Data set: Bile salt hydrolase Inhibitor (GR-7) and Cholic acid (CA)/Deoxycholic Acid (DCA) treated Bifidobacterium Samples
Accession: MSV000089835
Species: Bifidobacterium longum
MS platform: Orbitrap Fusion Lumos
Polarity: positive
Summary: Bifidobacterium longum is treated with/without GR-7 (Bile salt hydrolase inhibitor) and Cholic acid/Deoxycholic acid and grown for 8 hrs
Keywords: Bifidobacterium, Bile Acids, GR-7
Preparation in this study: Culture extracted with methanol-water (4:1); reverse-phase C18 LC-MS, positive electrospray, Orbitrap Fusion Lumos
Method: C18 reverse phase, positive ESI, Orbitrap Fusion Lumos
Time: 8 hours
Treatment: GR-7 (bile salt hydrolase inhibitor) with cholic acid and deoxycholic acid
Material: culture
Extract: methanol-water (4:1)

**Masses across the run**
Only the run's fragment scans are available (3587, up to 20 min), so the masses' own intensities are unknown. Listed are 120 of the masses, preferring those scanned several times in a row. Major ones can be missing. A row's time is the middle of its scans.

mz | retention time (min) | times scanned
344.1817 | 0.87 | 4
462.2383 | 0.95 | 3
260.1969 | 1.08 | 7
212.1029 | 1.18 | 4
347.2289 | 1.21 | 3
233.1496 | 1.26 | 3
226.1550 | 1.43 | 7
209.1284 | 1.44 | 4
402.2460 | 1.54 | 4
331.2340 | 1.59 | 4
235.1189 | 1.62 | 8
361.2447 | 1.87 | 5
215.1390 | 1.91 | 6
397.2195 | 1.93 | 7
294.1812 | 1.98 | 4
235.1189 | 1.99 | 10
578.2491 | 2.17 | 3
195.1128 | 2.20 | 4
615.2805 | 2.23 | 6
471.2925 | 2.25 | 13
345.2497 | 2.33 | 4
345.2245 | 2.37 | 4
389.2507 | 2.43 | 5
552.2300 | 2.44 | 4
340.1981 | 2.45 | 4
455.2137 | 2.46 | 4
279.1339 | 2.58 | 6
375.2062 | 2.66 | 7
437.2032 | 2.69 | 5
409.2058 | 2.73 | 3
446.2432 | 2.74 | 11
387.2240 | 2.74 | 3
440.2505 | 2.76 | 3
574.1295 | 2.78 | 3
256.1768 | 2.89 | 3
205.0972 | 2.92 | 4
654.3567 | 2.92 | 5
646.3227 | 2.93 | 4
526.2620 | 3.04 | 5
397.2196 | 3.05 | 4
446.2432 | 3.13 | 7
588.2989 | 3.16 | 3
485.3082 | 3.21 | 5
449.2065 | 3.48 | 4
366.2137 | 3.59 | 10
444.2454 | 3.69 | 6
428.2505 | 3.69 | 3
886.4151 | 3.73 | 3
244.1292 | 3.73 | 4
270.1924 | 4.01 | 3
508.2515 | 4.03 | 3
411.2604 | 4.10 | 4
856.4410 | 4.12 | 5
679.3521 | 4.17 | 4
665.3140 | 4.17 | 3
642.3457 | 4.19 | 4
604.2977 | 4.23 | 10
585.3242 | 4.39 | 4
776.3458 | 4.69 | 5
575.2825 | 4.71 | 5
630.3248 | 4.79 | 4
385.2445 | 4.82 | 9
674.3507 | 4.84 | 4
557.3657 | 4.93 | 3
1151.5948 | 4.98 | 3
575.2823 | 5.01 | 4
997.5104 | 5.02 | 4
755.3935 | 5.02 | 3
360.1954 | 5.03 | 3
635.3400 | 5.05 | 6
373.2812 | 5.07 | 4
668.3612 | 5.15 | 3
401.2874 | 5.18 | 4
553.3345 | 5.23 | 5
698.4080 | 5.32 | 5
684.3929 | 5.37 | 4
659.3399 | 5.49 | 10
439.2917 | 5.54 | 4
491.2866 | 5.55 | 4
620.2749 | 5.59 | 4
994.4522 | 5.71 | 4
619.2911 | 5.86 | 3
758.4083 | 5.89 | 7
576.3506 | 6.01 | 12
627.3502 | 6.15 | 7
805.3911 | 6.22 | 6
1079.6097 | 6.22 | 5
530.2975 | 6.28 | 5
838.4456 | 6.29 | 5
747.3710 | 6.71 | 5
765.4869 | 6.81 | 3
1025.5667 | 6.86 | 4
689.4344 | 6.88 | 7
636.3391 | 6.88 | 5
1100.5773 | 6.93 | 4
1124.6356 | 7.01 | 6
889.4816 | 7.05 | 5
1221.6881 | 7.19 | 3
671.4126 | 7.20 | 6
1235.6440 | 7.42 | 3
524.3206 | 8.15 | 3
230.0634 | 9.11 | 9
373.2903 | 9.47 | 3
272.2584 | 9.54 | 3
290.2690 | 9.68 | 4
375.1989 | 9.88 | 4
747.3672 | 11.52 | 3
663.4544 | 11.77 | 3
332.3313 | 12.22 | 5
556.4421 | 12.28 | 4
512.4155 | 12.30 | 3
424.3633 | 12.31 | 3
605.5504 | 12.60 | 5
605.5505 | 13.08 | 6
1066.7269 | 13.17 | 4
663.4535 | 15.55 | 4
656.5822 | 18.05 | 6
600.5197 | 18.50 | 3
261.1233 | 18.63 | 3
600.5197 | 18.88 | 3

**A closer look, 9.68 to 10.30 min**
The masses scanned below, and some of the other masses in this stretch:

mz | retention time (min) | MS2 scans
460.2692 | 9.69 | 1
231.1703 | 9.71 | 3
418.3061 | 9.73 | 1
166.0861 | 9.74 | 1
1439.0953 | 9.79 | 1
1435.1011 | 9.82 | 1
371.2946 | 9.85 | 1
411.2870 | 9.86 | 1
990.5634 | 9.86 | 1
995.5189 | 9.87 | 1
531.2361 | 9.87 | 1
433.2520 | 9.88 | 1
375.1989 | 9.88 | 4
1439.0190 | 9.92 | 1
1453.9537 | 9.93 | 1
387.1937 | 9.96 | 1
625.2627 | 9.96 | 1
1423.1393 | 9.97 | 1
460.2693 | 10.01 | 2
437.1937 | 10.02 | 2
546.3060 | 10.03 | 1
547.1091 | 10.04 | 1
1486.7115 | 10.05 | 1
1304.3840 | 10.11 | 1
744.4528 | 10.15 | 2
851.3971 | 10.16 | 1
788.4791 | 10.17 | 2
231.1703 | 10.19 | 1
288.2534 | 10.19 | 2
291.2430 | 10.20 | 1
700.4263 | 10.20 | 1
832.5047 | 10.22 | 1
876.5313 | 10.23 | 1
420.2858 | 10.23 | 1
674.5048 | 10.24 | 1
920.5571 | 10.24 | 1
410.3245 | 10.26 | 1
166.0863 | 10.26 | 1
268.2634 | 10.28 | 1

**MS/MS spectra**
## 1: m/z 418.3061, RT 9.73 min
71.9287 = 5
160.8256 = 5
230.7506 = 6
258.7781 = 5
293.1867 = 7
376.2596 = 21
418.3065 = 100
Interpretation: Tentative composition C24H40N3O3+. This ion alone may not settle the call.

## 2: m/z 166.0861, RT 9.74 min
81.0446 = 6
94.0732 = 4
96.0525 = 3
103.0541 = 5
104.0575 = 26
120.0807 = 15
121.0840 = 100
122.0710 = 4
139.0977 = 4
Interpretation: Ion formula C9H12NO2+; adduct and structure open. Much of the strong signal is not assigned to this ion.

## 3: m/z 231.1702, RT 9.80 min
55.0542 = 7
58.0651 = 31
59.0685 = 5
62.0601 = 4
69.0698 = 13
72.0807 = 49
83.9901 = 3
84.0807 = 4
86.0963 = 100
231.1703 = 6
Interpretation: Tentatively ValylIsoleucine, CCC(C)C(NC(=O)C(N)C(C)C)C(=O)O or a related isomer (C11H22N2O3, [M+H]+). (p = 0.53).
Peak assignments: 231.1703: C11H23N2O3+ (precursor); 86.0963: C5H12N+; 72.0807: C4H10N+; 69.0698: C5H9+; 58.0651: C3H8N+; 55.0542: C4H7+

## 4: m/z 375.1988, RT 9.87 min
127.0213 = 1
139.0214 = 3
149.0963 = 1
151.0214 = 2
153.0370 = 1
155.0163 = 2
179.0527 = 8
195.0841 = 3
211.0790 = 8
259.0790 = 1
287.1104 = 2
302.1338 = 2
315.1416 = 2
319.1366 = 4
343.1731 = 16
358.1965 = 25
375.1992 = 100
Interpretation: Probably not a sample metabolite as such: iron adduct ion, FeC18H38NOCl+. (p = 0.62)

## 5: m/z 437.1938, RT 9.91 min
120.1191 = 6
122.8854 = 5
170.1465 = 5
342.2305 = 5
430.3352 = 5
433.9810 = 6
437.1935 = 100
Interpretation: Ion formula C24H30NaO6+; adduct and structure open. This ion alone may not settle the call.

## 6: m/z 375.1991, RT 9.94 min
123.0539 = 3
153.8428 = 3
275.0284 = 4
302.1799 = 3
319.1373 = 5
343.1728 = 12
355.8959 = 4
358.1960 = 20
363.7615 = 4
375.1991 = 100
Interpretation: Losses from the precursor: CH4O to 343.1728, C4H8 to 319.1373.

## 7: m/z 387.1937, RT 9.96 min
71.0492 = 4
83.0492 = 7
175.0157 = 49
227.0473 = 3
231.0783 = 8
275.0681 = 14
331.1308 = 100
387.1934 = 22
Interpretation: Losses from the precursor: C4H8 to 331.1308. Small ions: 83.0492 C5H7O+. Candidate ion formulas, none certain: C19H32O6P+, score 0.15.

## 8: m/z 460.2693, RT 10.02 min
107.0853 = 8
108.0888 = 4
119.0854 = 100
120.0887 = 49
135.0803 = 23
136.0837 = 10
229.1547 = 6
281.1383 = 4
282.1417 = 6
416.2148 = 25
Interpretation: Small ions: 135.0803 C9H11O+, 119.0854 C9H11+, 107.0853 C8H11+.

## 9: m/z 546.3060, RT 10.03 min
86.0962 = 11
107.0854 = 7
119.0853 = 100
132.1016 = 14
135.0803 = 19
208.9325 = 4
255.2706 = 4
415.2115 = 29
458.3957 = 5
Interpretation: Candidate ion formulas, none certain: C30H44NO8+, score 0.80. Under C30H44NO8+: peaks explained: 415.2115 C24H31O6+, 135.0803 C9H11O+, 119.0853 C9H11+, 107.0854 C8H11+.

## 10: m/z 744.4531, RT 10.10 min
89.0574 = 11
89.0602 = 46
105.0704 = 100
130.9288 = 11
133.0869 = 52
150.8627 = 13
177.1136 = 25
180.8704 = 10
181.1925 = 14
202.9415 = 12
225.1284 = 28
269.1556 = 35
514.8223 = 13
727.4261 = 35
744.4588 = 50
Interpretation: Tentative composition C38H66NO13+. A better scan would help confirm this.

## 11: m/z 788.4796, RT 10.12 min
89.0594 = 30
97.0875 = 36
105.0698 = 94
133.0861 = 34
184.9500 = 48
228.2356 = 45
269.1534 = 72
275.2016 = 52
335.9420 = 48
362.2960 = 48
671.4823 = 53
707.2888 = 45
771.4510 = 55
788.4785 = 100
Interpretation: Tentative composition C40H70NO14+. A better scan would help confirm this. (p = 0.79).
Peak assignments: 788.4785: C40H70NO14+ (precursor); 771.4510: C40H67O14+; 362.2960: C27H38+•; 269.1534: C18H21O2+; 133.0861: C6H13O3+; 105.0698: C8H9+; 89.0594: C4H9O2+

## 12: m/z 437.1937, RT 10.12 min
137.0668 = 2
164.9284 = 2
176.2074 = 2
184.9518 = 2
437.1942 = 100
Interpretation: Ion formula C24H30NaO6+; adduct and structure open. This ion alone may not settle the call.

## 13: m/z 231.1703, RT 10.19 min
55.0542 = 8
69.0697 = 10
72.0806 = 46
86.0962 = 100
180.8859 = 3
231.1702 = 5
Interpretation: Tentatively H-Ile-Val-OH, CCC(C)C(N)C(=O)NC(C(=O)O)C(C)C or a related isomer (C11H22N2O3, [M+H]+). (p = 0.57).
Chance of each structure for C11H22N2O3 [M+H]+: 0.29 H-Ile-Val-OH, CCC(C)C(N)C(=O)NC(C(=O)O)C(C)C; 0.06 Leucylvaline, CC(C)CC(N)C(=O)NC(C(=O)O)C(C)C; 0.65 other
Peak assignments: 231.1702: C11H23N2O3+ (precursor); 86.0962: C5H12N+; 72.0806: C4H10N+; 69.0697: C5H9+; 55.0542: C4H7+

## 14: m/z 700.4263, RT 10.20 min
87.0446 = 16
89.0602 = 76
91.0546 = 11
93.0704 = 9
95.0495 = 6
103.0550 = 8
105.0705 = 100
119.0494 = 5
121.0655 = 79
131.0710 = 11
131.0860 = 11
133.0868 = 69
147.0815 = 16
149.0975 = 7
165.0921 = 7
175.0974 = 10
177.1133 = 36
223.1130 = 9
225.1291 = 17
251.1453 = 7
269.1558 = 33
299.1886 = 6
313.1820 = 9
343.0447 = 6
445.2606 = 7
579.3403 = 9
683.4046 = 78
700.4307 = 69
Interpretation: Small ions: 95.0495 C6H7O+, 91.0546 C7H7+.

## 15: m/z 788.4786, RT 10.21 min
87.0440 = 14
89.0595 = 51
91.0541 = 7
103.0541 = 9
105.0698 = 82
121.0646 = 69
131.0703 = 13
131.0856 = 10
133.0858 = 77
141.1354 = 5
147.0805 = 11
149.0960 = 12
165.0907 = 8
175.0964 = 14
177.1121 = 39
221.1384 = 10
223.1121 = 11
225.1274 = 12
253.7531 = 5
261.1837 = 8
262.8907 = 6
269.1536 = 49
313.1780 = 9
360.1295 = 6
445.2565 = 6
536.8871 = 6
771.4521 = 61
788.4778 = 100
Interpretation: Ion C40H70NO14+, likely [M+NH4]+ of C40H66O14; structure open. (p = 0.77).
Peak assignments: 788.4778: C40H70NO14+ (precursor); 771.4521: C40H67O14+; 360.1295: C15H22NO9+; 269.1536: C18H21O2+; 261.1837: C17H25O2+; 225.1274: C16H17O+; 223.1121: C16H15O+; 221.1384: C10H21O5+; 177.1121: C8H17O4+; 175.0964: C8H15O4+; 165.0907: C10H13O2+; 149.0960: C10H13O+; 147.0805: C10H11O+; 133.0858: C6H13O3+; 131.0856: C10H11+; 131.0703: C6H11O3+; 121.0646: C8H9O+; 105.0698: C8H9+; 103.0541: C8H7+; 91.0541: C7H7+; 89.0595: C4H9O2+; 87.0440: C4H7O2+

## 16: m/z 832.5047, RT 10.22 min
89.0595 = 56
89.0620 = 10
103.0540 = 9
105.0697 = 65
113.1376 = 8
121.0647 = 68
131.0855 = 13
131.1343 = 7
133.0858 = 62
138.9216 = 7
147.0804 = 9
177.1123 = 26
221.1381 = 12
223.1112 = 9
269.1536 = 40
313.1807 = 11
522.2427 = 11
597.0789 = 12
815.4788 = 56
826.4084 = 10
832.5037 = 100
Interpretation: Ion C42H74NO15+, likely [M+NH4]+ of C42H70O15; structure open. (p = 0.80).
Peak assignments: 832.5037: C42H74NO15+ (precursor); 815.4788: C42H71O15+; 269.1536: C18H21O2+; 223.1112: C16H15O+; 221.1381: C10H21O5+; 177.1123: C8H17O4+; 147.0804: C10H11O+; 133.0858: C6H13O3+; 131.0855: C10H11+; 121.0647: C8H9O+; 105.0697: C8H9+; 103.0540: C8H7+; 89.0595: C4H9O2+

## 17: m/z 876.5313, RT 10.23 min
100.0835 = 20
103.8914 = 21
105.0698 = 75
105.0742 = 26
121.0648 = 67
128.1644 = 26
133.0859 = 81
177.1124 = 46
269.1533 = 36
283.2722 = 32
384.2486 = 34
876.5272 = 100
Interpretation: Tentative composition C44H78NO16+. A better scan would help confirm this. (p = 0.69).
Peak assignments: 876.5272: C44H78NO16+ (precursor); 269.1533: C18H21O2+; 177.1124: C8H17O4+; 133.0859: C6H13O3+; 121.0648: C8H9O+; 105.0698: C8H9+

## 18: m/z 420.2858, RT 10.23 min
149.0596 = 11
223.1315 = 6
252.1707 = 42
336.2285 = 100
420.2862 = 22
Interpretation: Ion C23H38N3O4+, likely [M+H]+ of C23H37N3O4; structure open. (p = 0.71).
Peak assignments: 420.2862: C23H38N3O4+ (precursor); 336.2285: C18H30N3O3+; 252.1707: C13H22N3O2+; 149.0596: C9H9O2+

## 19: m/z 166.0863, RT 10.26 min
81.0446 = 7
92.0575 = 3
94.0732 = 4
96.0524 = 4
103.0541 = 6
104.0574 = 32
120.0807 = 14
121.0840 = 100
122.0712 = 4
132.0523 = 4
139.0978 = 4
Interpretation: Ion formula C9H12NO2+; adduct and structure open. Much of the strong signal is not assigned to this ion.

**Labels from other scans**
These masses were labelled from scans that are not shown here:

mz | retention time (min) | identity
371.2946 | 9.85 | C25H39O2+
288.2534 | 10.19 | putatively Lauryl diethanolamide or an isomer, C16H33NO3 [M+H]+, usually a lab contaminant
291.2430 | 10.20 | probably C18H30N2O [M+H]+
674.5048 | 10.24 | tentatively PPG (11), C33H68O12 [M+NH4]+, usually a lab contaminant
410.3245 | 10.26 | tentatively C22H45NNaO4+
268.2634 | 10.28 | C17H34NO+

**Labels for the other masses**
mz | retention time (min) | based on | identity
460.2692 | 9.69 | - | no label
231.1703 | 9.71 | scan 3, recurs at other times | tentatively ValylIsoleucine or an isomer, C11H22N2O3 [M+H]+ (perhaps background, or a peak's tail)
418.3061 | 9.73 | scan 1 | tentatively C24H40N3O3+
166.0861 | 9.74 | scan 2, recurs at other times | probably C9H12NO2+ (the spectrum may be mixed) (perhaps background, or a peak's tail)
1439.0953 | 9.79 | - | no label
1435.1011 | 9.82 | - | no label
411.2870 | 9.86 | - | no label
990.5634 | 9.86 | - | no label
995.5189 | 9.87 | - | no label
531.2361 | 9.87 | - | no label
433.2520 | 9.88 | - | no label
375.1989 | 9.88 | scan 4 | probably an iron adduct ion
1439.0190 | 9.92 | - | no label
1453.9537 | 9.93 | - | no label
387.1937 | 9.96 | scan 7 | no label
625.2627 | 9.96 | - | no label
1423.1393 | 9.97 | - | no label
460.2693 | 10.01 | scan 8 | no label
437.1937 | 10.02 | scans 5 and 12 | probably C24H30NaO6+
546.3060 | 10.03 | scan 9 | no label
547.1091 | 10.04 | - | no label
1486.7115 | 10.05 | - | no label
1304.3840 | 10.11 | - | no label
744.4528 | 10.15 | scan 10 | tentatively C38H66NO13+, in a PEG-type series, so probably a contaminant
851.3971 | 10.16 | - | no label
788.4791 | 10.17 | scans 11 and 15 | probably C40H66O14 [M+NH4]+, in a PEG-type series, so probably a contaminant
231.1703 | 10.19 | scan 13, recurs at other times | tentatively H-Ile-Val-OH or an isomer, C11H22N2O3 [M+H]+ (perhaps background, or a peak's tail)
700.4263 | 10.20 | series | probably an ethoxylated polymer, one of a series 44.026 Da apart in neutral mass
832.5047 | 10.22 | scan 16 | probably C42H70O15 [M+NH4]+, in a PEG-type series, so probably a contaminant
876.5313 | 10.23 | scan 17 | tentatively C44H78NO16+, in a PEG-type series, so probably a contaminant
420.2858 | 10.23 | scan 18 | probably C23H37N3O4 [M+H]+
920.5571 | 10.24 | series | probably an ethoxylated polymer, one of a series 44.026 Da apart in neutral mass
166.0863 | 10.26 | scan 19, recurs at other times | probably C9H12NO2+ (the spectrum may be mixed) (perhaps background, or a peak's tail)